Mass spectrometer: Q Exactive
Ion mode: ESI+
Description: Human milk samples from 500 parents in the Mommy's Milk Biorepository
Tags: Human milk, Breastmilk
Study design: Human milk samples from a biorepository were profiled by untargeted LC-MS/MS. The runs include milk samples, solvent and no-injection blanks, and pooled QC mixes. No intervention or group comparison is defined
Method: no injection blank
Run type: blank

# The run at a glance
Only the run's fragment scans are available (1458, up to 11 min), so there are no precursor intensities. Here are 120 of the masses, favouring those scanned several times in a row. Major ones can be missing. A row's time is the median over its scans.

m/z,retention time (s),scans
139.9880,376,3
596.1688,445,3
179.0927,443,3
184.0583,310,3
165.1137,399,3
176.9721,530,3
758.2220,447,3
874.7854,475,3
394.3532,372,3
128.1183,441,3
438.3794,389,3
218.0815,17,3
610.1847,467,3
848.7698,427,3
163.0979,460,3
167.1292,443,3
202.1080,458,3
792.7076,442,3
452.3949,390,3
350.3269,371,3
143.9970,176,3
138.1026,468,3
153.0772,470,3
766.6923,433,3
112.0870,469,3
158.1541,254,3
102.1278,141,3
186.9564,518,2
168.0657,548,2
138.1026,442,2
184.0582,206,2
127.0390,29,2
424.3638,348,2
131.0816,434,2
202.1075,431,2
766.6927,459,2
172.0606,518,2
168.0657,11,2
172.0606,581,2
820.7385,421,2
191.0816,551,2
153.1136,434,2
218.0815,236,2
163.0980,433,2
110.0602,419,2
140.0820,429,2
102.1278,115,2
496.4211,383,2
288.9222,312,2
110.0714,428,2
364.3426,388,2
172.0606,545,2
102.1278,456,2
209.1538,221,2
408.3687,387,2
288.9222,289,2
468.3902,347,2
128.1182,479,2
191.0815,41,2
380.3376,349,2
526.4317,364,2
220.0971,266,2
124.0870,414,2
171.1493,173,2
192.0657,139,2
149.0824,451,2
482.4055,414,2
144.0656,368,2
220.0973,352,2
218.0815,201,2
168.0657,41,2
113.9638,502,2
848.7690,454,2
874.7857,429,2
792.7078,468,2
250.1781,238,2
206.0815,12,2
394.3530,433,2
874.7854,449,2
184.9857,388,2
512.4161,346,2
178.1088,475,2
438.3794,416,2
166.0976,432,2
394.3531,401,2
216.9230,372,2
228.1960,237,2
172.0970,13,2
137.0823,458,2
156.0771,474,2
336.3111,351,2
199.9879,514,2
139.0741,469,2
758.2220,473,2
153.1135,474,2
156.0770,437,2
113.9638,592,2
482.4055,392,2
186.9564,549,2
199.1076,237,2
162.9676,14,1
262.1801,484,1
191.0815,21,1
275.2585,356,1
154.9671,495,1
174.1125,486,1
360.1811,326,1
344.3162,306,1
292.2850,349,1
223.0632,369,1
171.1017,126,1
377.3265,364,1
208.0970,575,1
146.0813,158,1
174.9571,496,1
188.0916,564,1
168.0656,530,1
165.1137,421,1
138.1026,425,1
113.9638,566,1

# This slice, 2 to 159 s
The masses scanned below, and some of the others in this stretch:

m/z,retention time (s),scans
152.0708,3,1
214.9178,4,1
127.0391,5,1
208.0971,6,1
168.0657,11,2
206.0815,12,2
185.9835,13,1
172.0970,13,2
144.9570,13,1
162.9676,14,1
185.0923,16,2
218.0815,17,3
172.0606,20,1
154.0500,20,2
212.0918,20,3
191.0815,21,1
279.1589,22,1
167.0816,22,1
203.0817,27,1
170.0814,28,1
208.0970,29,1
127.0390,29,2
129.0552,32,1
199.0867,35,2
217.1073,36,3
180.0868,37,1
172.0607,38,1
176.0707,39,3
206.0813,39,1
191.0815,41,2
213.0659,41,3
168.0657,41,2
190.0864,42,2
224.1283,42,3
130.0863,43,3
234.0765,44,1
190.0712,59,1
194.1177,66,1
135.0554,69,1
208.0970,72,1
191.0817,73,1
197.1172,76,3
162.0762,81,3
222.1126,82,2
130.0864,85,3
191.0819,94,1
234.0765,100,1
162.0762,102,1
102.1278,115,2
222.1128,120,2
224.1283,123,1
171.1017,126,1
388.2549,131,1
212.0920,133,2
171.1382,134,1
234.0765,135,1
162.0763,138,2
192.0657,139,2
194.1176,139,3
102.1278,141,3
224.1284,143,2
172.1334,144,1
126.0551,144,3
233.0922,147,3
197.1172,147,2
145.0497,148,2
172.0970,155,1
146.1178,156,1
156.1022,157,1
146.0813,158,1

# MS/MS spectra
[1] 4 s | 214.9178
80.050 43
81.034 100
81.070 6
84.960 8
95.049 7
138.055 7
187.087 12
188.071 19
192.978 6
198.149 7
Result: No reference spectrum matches. No formula scored well.

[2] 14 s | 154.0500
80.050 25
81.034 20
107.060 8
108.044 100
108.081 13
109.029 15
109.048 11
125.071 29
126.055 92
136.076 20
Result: C7H8NO3+; most likely C7H7NO3 as [M+H]+. No structure assigned.
Peak formulas, by exact mass: m/z 126.055 C6H8NO2+ (CO lost); m/z 109.029 C6H5O2+ (CH3NO lost); m/z 108.044 C6H6NO+ (CH2O2 lost); m/z 81.034 C5H5O+ (C2H3NO2 lost); m/z 80.050 C5H6N+ (C2H2O3 lost)

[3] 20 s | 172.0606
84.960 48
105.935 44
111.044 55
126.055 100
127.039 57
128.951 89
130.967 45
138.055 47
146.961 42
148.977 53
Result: Composition C7H10NO4+; not identified further. A better scan would help confirm this.

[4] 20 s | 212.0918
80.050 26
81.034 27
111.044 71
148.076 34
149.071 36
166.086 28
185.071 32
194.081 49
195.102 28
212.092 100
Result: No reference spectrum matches. No formula scored well. Precursor loses H2O to 194.081, CH2O2 to 166.086, CH2O2 + H2O to 148.076, C5H8O4 to 80.050. Small ions: 111.044 C6H7O2+, 81.034 C5H5O+, 80.050 C5H6N+.

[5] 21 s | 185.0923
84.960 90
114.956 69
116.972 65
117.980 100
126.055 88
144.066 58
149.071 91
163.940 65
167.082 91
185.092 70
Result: Composition C8H13N2O3+; not identified further.

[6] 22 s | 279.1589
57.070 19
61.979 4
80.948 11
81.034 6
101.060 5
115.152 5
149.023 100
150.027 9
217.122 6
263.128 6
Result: C16H23O4+; most likely C16H22O4 as [M+H]+. No structure assigned. Class: Benzene and substituted derivatives.
Peak formulas, by exact mass: m/z 263.128 C15H19O4+ (CH4 lost); m/z 217.122 C14H17O2+ (C2H6O2 lost); m/z 149.023 C8H5O3+; m/z 101.060 C5H9O2+; m/z 81.034 C5H5O+; m/z 57.070 C4H9+

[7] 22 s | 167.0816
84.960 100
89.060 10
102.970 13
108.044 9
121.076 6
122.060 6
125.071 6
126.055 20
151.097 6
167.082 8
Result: C8H11N2O2+; most likely C8H10N2O2 as [M+H]+. No structure assigned. Much of the strong signal is not assigned to this ion.

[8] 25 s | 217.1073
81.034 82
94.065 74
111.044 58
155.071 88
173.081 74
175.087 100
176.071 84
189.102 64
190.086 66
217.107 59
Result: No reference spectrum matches. No formula scored well. Small ions: 173.081 C8H13O4+, 155.071 C8H11O3+, 111.044 C6H7O2+, 94.065 C6H8N+, 81.034 C5H5O+.

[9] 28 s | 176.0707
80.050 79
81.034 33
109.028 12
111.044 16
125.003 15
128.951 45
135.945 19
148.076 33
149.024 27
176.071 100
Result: C10H10NO2+; most likely C10H9NO2 as [M+H]+. No structure assigned. A better scan would help confirm this.
Possible structures for C10H9NO2 [M+H]+ (probability): O=Cc1cccn1Cc1ccco1 16%; not listed 84%
Peak formulas, by exact mass: m/z 176.071 precursor; m/z 148.076 C9H10NO+ (CO lost); m/z 111.044 C6H7O2+ (C4H3N lost); m/z 109.028 C6H5O2+ (C4H5N lost); m/z 81.034 C5H5O+ (C5H5NO lost); m/z 80.050 C5H6N+ (C5H4O2 lost)

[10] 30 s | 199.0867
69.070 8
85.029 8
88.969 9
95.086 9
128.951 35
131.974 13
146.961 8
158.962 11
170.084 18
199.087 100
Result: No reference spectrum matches. No formula scored well. Small ions: 95.086 C7H11+, 69.070 C5H9+.

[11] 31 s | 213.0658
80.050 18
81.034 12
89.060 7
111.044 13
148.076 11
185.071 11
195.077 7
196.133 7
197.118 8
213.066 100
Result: Best ion formula, uncertain: C12H9N2O2+. A better scan would help confirm this.

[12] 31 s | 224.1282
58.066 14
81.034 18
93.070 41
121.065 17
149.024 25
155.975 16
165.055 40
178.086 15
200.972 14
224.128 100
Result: Best ion formula, uncertain: C12H18NO3+.
Peak formulas, by exact mass: m/z 224.128 precursor; m/z 178.086 C10H12NO2+ (C2H6O lost); m/z 165.055 C9H9O3+ (C3H9N lost); m/z 121.065 C8H9O+; m/z 93.070 C7H9+; m/z 81.034 C5H5O+; m/z 58.066 C3H8N+

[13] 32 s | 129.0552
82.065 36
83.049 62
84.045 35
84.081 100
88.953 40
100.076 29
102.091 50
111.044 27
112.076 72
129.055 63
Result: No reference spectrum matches. No formula scored well. Precursor loses H2O to 111.044, CH2O2 to 83.049. Small ions: 111.044 C6H7O2+, 84.045 C4H6NO+, 83.049 C5H7O+. Commonly read as 84.045 (glutamate or glutamine fragment), though other structures fit.

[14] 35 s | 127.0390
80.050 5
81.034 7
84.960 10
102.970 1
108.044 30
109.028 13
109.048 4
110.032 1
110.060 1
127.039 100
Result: Composition C6H7O3+; not identified further.

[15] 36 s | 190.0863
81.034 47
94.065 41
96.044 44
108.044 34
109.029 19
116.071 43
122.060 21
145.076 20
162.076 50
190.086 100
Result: Best ion formula, uncertain: C11H12NO2+.
Peak formulas, by exact mass: m/z 190.086 precursor; m/z 122.060 C7H8NO+ (C4H4O lost); m/z 109.029 C6H5O2+ (C5H7N lost); m/z 108.044 C6H6NO+ (C5H6O lost); m/z 96.044 C5H6NO+ (C6H6O lost); m/z 94.065 C6H8N+ (C5H4O2 lost); m/z 81.034 C5H5O+

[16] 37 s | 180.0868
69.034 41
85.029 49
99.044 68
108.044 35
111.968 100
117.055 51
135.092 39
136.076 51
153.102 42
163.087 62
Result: Best ion formula, uncertain: C6H14NO5+.

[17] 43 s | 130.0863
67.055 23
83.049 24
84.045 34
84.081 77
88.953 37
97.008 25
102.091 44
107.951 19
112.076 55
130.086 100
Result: C6H12NO2+; most likely C6H11NO2 as [M+H]+. No structure assigned.
Peak formulas, by exact mass: m/z 130.086 precursor; m/z 112.076 C6H10NO+ (H2O lost); m/z 102.091 C5H12NO+ (CO lost); m/z 84.081 C5H10N+ (CH2O2 lost); m/z 84.045 C4H6NO+ (C2H6O lost); m/z 83.049 C5H7O+ (CH5NO lost); m/z 67.055 C5H7+ (CH5NO2 lost)

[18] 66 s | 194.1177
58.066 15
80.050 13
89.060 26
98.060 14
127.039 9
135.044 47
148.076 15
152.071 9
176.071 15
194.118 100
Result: Composition C11H16NO2+; not identified further.
Peak formulas, by exact mass: m/z 194.118 precursor; m/z 152.071 C8H10NO2+ (C3H6 lost); m/z 148.076 C9H10NO+ (C2H6O lost); m/z 135.044 C8H7O2+ (C3H9N lost); m/z 98.060 C5H8NO+ (C6H8O lost); m/z 80.050 C5H6N+; m/z 58.066 C3H8N+

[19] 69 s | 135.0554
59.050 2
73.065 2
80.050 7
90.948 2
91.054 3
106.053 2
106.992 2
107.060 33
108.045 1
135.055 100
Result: Composition C7H7N2O+; not identified further.
Peak formulas, by exact mass: m/z 135.055 precursor; m/z 108.045 C6H6NO+ (HCN lost); m/z 107.060 C6H7N2+ (CO lost); m/z 80.050 C5H6N+ (C2HNO lost)

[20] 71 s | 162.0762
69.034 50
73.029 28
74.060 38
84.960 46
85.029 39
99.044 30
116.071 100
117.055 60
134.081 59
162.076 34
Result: Composition C6H12NO4+; not identified further.
Peak formulas, by exact mass: m/z 162.076 precursor; m/z 134.081 C5H12NO3+ (CO lost); m/z 117.055 C5H9O3+ (CH3NO lost); m/z 116.071 C5H10NO2+ (CH2O2 lost); m/z 99.044 C5H7O2+ (CH5NO2 lost); m/z 85.029 C4H5O2+ (C2H7NO2 lost); m/z 74.060 C3H8NO+ (C3H4O3 lost); m/z 73.029 C3H5O2+ (C3H7NO2 lost); m/z 69.034 C4H5O+ (C2H7NO3 lost)

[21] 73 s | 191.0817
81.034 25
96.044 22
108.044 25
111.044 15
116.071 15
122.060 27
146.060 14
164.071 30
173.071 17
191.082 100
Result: Composition C10H11N2O2+; not identified further.
Peak formulas, by exact mass: m/z 191.082 precursor; m/z 173.071 C10H9N2O+ (H2O lost); m/z 164.071 C9H10NO2+ (HCN lost); m/z 146.060 C9H8NO+ (CH3NO lost); m/z 122.060 C7H8NO+ (C3H3NO lost); m/z 111.044 C6H7O2+ (C4H4N2 lost); m/z 108.044 C6H6NO+ (C4H5NO lost); m/z 96.044 C5H6NO+ (C5H5NO lost); m/z 81.034 C5H5O+

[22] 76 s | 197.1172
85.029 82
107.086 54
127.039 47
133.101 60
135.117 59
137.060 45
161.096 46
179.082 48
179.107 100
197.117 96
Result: Precursor ion composition C11H17O3+; no structure assigned.
Peak formulas, by exact mass: m/z 197.117 precursor; m/z 179.107 C11H15O2+ (H2O lost); m/z 161.096 C11H13O+ (2 H2O lost); m/z 137.060 C8H9O2+ (C3H8O lost); m/z 135.117 C10H15+ (CH2O3 lost); m/z 133.101 C10H13+ (CH2O2 + H2O lost); m/z 127.039 C6H7O3+ (C5H10 lost); m/z 107.086 C8H11+ (C3H6O3 lost); m/z 85.029 C4H5O2+

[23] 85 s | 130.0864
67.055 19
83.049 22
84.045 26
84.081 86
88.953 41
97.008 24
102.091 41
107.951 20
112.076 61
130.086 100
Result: C6H12NO2+; most likely C6H11NO2 as [M+H]+. No structure assigned.
Peak formulas, by exact mass: m/z 130.086 precursor; m/z 112.076 C6H10NO+ (H2O lost); m/z 102.091 C5H12NO+ (CO lost); m/z 84.081 C5H10N+ (CH2O2 lost); m/z 84.045 C4H6NO+ (C2H6O lost); m/z 83.049 C5H7O+ (CH5NO lost); m/z 67.055 C5H7+ (CH5NO2 lost)

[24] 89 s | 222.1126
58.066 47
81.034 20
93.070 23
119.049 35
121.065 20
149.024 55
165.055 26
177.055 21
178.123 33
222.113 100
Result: C12H16NO3+; most likely C12H15NO3 as [M+H]+. No structure assigned.
Peak formulas, by exact mass: m/z 222.113 precursor; m/z 178.123 C11H16NO+ (CO2 lost); m/z 177.055 C10H9O3+ (C2H7N lost); m/z 165.055 C9H9O3+ (C3H7N lost); m/z 149.024 C8H5O3+ (C4H11N lost); m/z 121.065 C8H9O+; m/z 119.049 C8H7O+; m/z 93.070 C7H9+; m/z 81.034 C5H5O+; m/z 58.066 C3H8N+

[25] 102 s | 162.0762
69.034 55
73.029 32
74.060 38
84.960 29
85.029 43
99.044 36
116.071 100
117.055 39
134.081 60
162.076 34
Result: Composition C6H12NO4+; not identified further.
Peak formulas, by exact mass: m/z 162.076 precursor; m/z 134.081 C5H12NO3+ (CO lost); m/z 117.055 C5H9O3+ (CH3NO lost); m/z 116.071 C5H10NO2+ (CH2O2 lost); m/z 99.044 C5H7O2+ (CH5NO2 lost); m/z 85.029 C4H5O2+ (C2H7NO2 lost); m/z 74.060 C3H8NO+ (C3H4O3 lost); m/z 73.029 C3H5O2+ (C3H7NO2 lost); m/z 69.034 C4H5O+ (C2H7NO3 lost)

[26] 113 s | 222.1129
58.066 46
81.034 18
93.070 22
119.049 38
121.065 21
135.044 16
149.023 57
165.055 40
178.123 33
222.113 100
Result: Composition C12H16NO3+; not identified further.
Peak formulas, by exact mass: m/z 222.113 precursor; m/z 178.123 C11H16NO+ (CO2 lost); m/z 165.055 C9H9O3+ (C3H7N lost); m/z 149.023 C8H5O3+ (C4H11N lost); m/z 135.044 C8H7O2+ (C4H9NO lost); m/z 121.065 C8H9O+; m/z 119.049 C8H7O+; m/z 93.070 C7H9+; m/z 81.034 C5H5O+; m/z 58.066 C3H8N+

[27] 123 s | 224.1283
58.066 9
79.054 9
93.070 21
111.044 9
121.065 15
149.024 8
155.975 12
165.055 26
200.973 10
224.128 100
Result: Composition C12H18NO3+; not identified further.
Peak formulas, by exact mass: m/z 224.128 precursor; m/z 165.055 C9H9O3+ (C3H9N lost); m/z 121.065 C8H9O+; m/z 111.044 C6H7O2+; m/z 93.070 C7H9+; m/z 79.054 C6H7+; m/z 58.066 C3H8N+

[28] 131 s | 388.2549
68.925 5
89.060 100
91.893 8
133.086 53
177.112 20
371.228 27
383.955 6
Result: [M+NH4]+ of C16H34O9: Octaethylene glycol, OCCOCCOCCOCCOCCOCCOCCOCCO, or an isomer much like it. Class: Organooxygen compounds.
Possible structures for C16H34O9 [M+NH4]+ (probability): Octaethylene glycol, OCCOCCOCCOCCOCCOCCOCCOCCO 47%; not listed 53%
Peak formulas, by exact mass: m/z 371.228 C16H35O9+ (NH3 lost); m/z 177.112 C8H17O4+; m/z 133.086 C6H13O3+; m/z 89.060 C4H9O2+

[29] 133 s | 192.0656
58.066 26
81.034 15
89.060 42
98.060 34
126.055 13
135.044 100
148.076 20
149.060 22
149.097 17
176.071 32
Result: Best ion formula, uncertain: C10H10NO3+.

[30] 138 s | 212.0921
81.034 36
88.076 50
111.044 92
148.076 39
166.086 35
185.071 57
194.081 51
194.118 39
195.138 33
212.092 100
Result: Composition C10H14NO4+; not identified further.
Possible structures for C10H13NO4 [M+H]+ (probability): 4-[2-formyl-5-(hydroxymethyl)pyrrol-1-yl]butanoic acid, O=Cc1ccc(CO)n1CCCC(=O)O 8%; 2-pyrrol-1-ylhexanedioic acid, O=C(O)CCCC(C(=O)O)n1cccc1 5%; not listed 87%
Peak formulas, by exact mass: m/z 212.092 precursor; m/z 194.081 C10H12NO3+ (H2O lost); m/z 166.086 C9H12NO2+ (CH2O2 lost); m/z 148.076 C9H10NO+ (CH2O2 + H2O lost); m/z 111.044 C6H7O2+; m/z 88.076 C4H10NO+; m/z 81.034 C5H5O+

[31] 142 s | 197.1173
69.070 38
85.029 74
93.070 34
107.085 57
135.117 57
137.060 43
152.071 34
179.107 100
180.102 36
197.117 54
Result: Precursor ion composition C11H17O3+; no structure assigned.
Peak formulas, by exact mass: m/z 197.117 precursor; m/z 179.107 C11H15O2+ (H2O lost); m/z 137.060 C8H9O2+ (C3H8O lost); m/z 135.117 C10H15+ (CH2O3 lost); m/z 107.085 C8H11+ (C3H6O3 lost); m/z 93.070 C7H9+; m/z 85.029 C4H5O2+; m/z 69.070 C5H9+

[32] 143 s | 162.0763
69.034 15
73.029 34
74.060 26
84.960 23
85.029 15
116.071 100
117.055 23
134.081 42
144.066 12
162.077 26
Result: Composition C6H12NO4+; not identified further.
Peak formulas, by exact mass: m/z 162.077 precursor; m/z 144.066 C6H10NO3+ (H2O lost); m/z 134.081 C5H12NO3+ (CO lost); m/z 117.055 C5H9O3+ (CH3NO lost); m/z 116.071 C5H10NO2+ (CH2O2 lost); m/z 85.029 C4H5O2+ (C2H7NO2 lost); m/z 74.060 C3H8NO+ (C3H4O3 lost); m/z 73.029 C3H5O2+ (C3H7NO2 lost); m/z 69.034 C4H5O+ (C2H7NO3 lost)

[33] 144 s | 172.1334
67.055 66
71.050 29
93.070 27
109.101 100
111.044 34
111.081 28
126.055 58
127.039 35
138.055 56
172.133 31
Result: Composition C9H18NO2+; not identified further.
Possible structures for C9H17NO2 [M+H]+ (probability): gabapentin, NCC1(CC(=O)O)CCCCC1 14%; not listed 86%
Peak formulas, by exact mass: m/z 172.133 precursor; m/z 111.081 C7H11O+ (C2H7NO lost); m/z 109.101 C8H13+ (CH5NO2 lost); m/z 93.070 C7H9+; m/z 71.050 C4H7O+; m/z 67.055 C5H7+

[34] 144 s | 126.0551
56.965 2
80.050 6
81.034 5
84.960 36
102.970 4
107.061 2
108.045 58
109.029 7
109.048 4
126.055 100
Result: C6H8NO2+; most likely C6H7NO2 as [M+H]+. No structure assigned. Class: Phenols.
Possible structures for C6H7NO2 [M+H]+ (probability): 4-aminobenzene-1,3-diol, Nc1ccc(O)cc1O 11%; 4-Aminocatechol, Nc1ccc(O)c(O)c1 11%; 3-aminobenzene-1,2-diol, Nc1cccc(O)c1O 7%; 2-aminobenzene-1,3-diol, Nc1c(O)cccc1O 5%; aminohydroquinone, Nc1cc(O)ccc1O 4%; not listed 62%
Peak formulas, by exact mass: m/z 126.055 precursor; m/z 109.029 C6H5O2+ (NH3 lost); m/z 108.045 C6H6NO+ (H2O lost); m/z 81.034 C5H5O+ (CH3NO lost); m/z 80.050 C5H6N+ (CH2O2 lost)

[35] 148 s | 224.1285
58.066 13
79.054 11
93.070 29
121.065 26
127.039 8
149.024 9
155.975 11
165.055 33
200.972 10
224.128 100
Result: Composition C12H18NO3+; not identified further.
Peak formulas, by exact mass: m/z 224.128 precursor; m/z 165.055 C9H9O3+ (C3H9N lost); m/z 127.039 C6H7O3+ (C6H11N lost); m/z 121.065 C8H9O+; m/z 93.070 C7H9+; m/z 79.054 C6H7+; m/z 58.066 C3H8N+

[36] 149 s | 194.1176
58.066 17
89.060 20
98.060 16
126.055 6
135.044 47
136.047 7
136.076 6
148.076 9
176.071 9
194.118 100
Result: Composition C11H16NO2+; not identified further.
Possible structures (probability): (3-carboxyphenyl)methyl-trimethylazanium, C[N+](C)(C)Cc1cccc(C(=O)O)c1 as [M]+ 22%; (4-carboxyphenyl)methyl-trimethylazanium, C[N+](C)(C)Cc1ccc(C(=O)O)cc1 as [M]+ 15%; 1,3-Benzodioxolylbutanamine, CCC(N)Cc1ccc2c(c1)OCO2 as [M+H]+ 8%; C[N+](C)(C)Cc1ccc2c(c1)OCO2 as [M]+ (in silico) 3%; not listed 52%
Peak formulas, by exact mass: m/z 194.118 precursor; m/z 148.076 C9H10NO+ (C2H6O lost); m/z 136.076 C8H10NO+ (C3H6O lost); m/z 135.044 C8H7O2+ (C3H9N lost); m/z 126.055 C6H8NO2+ (C5H8 lost); m/z 98.060 C5H8NO+ (C6H8O lost); m/z 58.066 C3H8N+

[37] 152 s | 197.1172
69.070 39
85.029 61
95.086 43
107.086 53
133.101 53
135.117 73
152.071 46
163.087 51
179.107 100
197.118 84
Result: Composition C11H17O3+; not identified further.
Peak formulas, by exact mass: m/z 197.118 precursor; m/z 179.107 C11H15O2+ (H2O lost); m/z 135.117 C10H15+ (CH2O3 lost); m/z 133.101 C10H13+ (CH2O2 + H2O lost); m/z 107.086 C8H11+ (C3H6O3 lost); m/z 95.086 C7H11+; m/z 85.029 C4H5O2+; m/z 69.070 C5H9+

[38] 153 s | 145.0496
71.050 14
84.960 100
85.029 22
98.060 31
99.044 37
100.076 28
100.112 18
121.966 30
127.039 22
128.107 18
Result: Composition C6H9O4+; not identified further. A better scan would help confirm this. Much of the strong signal is not assigned to this ion.

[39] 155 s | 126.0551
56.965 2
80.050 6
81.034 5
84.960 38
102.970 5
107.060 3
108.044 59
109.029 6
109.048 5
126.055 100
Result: C6H8NO2+; most likely C6H7NO2 as [M+H]+. No structure assigned.
Possible structures for C6H7NO2 [M+H]+ (probability): 4-aminobenzene-1,3-diol, Nc1ccc(O)cc1O 11%; 4-Aminocatechol, Nc1ccc(O)c(O)c1 11%; 3-aminobenzene-1,2-diol, Nc1cccc(O)c1O 7%; 2-aminobenzene-1,3-diol, Nc1c(O)cccc1O 5%; aminohydroquinone, Nc1cc(O)ccc1O 4%; not listed 62%
Peak formulas, by exact mass: m/z 126.055 precursor; m/z 109.029 C6H5O2+ (NH3 lost); m/z 108.044 C6H6NO+ (H2O lost); m/z 81.034 C5H5O+ (CH3NO lost); m/z 80.050 C5H6N+ (CH2O2 lost)

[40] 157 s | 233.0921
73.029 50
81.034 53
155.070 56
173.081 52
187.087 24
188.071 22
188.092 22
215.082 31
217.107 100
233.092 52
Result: Composition C12H13N2O3+; not identified further.
Peak formulas, by exact mass: m/z 233.092 precursor; m/z 215.082 C12H11N2O2+ (H2O lost); m/z 188.071 C11H10NO2+ (CH3NO lost); m/z 187.087 C11H11N2O+ (CH2O2 lost); m/z 155.070 C8H11O3+ (C4H2N2 lost); m/z 81.034 C5H5O+; m/z 73.029 C3H5O2+

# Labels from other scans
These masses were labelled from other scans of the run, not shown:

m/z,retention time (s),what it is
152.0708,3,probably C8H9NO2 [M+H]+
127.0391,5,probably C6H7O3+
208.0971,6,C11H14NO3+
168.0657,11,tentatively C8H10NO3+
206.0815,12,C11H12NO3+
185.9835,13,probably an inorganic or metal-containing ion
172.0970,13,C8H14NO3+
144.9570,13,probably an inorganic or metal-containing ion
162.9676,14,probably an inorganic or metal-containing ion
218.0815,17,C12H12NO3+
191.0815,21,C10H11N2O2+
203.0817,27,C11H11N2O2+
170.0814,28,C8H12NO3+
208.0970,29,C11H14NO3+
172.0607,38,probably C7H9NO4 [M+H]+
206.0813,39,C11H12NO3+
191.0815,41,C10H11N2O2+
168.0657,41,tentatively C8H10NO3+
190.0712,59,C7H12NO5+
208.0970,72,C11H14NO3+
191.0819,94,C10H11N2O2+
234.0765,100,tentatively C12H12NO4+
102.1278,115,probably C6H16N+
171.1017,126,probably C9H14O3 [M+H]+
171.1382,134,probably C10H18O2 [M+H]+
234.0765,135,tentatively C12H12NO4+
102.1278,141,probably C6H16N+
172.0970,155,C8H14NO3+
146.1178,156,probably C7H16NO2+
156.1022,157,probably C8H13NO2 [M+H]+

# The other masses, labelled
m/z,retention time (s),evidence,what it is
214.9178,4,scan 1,no label
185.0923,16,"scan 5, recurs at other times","probably C8H13N2O3+ (perhaps background, or a peak's tail)"
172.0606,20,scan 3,probably C7H10NO4+
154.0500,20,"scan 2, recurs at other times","probably C7H7NO3 [M+H]+ (perhaps background, or a peak's tail)"
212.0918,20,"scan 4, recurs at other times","no label (perhaps background, or a peak's tail)"
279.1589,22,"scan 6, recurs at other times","probably C16H22O4 [M+H]+ (perhaps background, or a peak's tail)"
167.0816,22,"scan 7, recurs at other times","probably C8H10N2O2 [M+H]+ (the spectrum may be mixed) (perhaps background, or a peak's tail)"
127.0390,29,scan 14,probably C6H7O3+
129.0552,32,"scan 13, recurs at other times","no label (perhaps background, or a peak's tail)"
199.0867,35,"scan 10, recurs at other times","no label (perhaps background, or a peak's tail)"
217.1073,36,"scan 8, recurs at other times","no label (perhaps background, or a peak's tail)"
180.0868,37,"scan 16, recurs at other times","tentatively C6H14NO5+ (perhaps background, or a peak's tail)"
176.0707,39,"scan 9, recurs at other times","probably C10H9NO2 [M+H]+ (perhaps background, or a peak's tail)"
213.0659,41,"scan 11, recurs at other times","tentatively C12H9N2O2+ (perhaps background, or a peak's tail)"
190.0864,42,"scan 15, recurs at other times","tentatively C11H12NO2+ (perhaps background, or a peak's tail)"
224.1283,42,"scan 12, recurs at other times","tentatively C12H18NO3+ (perhaps background, or a peak's tail)"
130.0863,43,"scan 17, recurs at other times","probably C6H11NO2 [M+H]+ (perhaps background, or a peak's tail)"
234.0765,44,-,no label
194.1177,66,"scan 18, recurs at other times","C11H16NO2+ (perhaps background, or a peak's tail)"
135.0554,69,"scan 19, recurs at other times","C7H7N2O+ (perhaps background, or a peak's tail)"
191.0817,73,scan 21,C10H11N2O2+
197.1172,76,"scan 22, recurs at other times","C11H17O3+ (perhaps background, or a peak's tail)"
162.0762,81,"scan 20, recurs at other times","C6H12NO4+ (perhaps background, or a peak's tail)"
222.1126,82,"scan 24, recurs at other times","probably C12H15NO3 [M+H]+ (perhaps background, or a peak's tail)"
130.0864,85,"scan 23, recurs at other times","probably C6H11NO2 [M+H]+ (perhaps background, or a peak's tail)"
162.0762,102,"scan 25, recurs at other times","C6H12NO4+ (perhaps background, or a peak's tail)"
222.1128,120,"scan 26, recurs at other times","C12H16NO3+ (perhaps background, or a peak's tail)"
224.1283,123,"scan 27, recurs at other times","C12H18NO3+ (perhaps background, or a peak's tail)"
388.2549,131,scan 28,"Octaethylene glycol or an isomer, C16H34O9 [M+NH4]+, usually a lab contaminant"
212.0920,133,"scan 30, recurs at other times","C10H14NO4+ (perhaps background, or a peak's tail)"
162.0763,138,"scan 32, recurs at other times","C6H12NO4+ (perhaps background, or a peak's tail)"
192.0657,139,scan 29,tentatively C10H10NO3+
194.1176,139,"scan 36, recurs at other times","C11H16NO2+ (perhaps background, or a peak's tail)"
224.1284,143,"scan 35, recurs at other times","C12H18NO3+ (perhaps background, or a peak's tail)"
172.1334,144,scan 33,C9H18NO2+
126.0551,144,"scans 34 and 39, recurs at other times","probably C6H7NO2 [M+H]+ (perhaps background, or a peak's tail)"
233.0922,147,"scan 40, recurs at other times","C12H13N2O3+ (perhaps background, or a peak's tail)"
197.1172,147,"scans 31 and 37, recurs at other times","C11H17O3+ (perhaps background, or a peak's tail)"
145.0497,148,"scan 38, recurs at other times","probably C6H9O4+ (the spectrum may be mixed) (perhaps background, or a peak's tail)"
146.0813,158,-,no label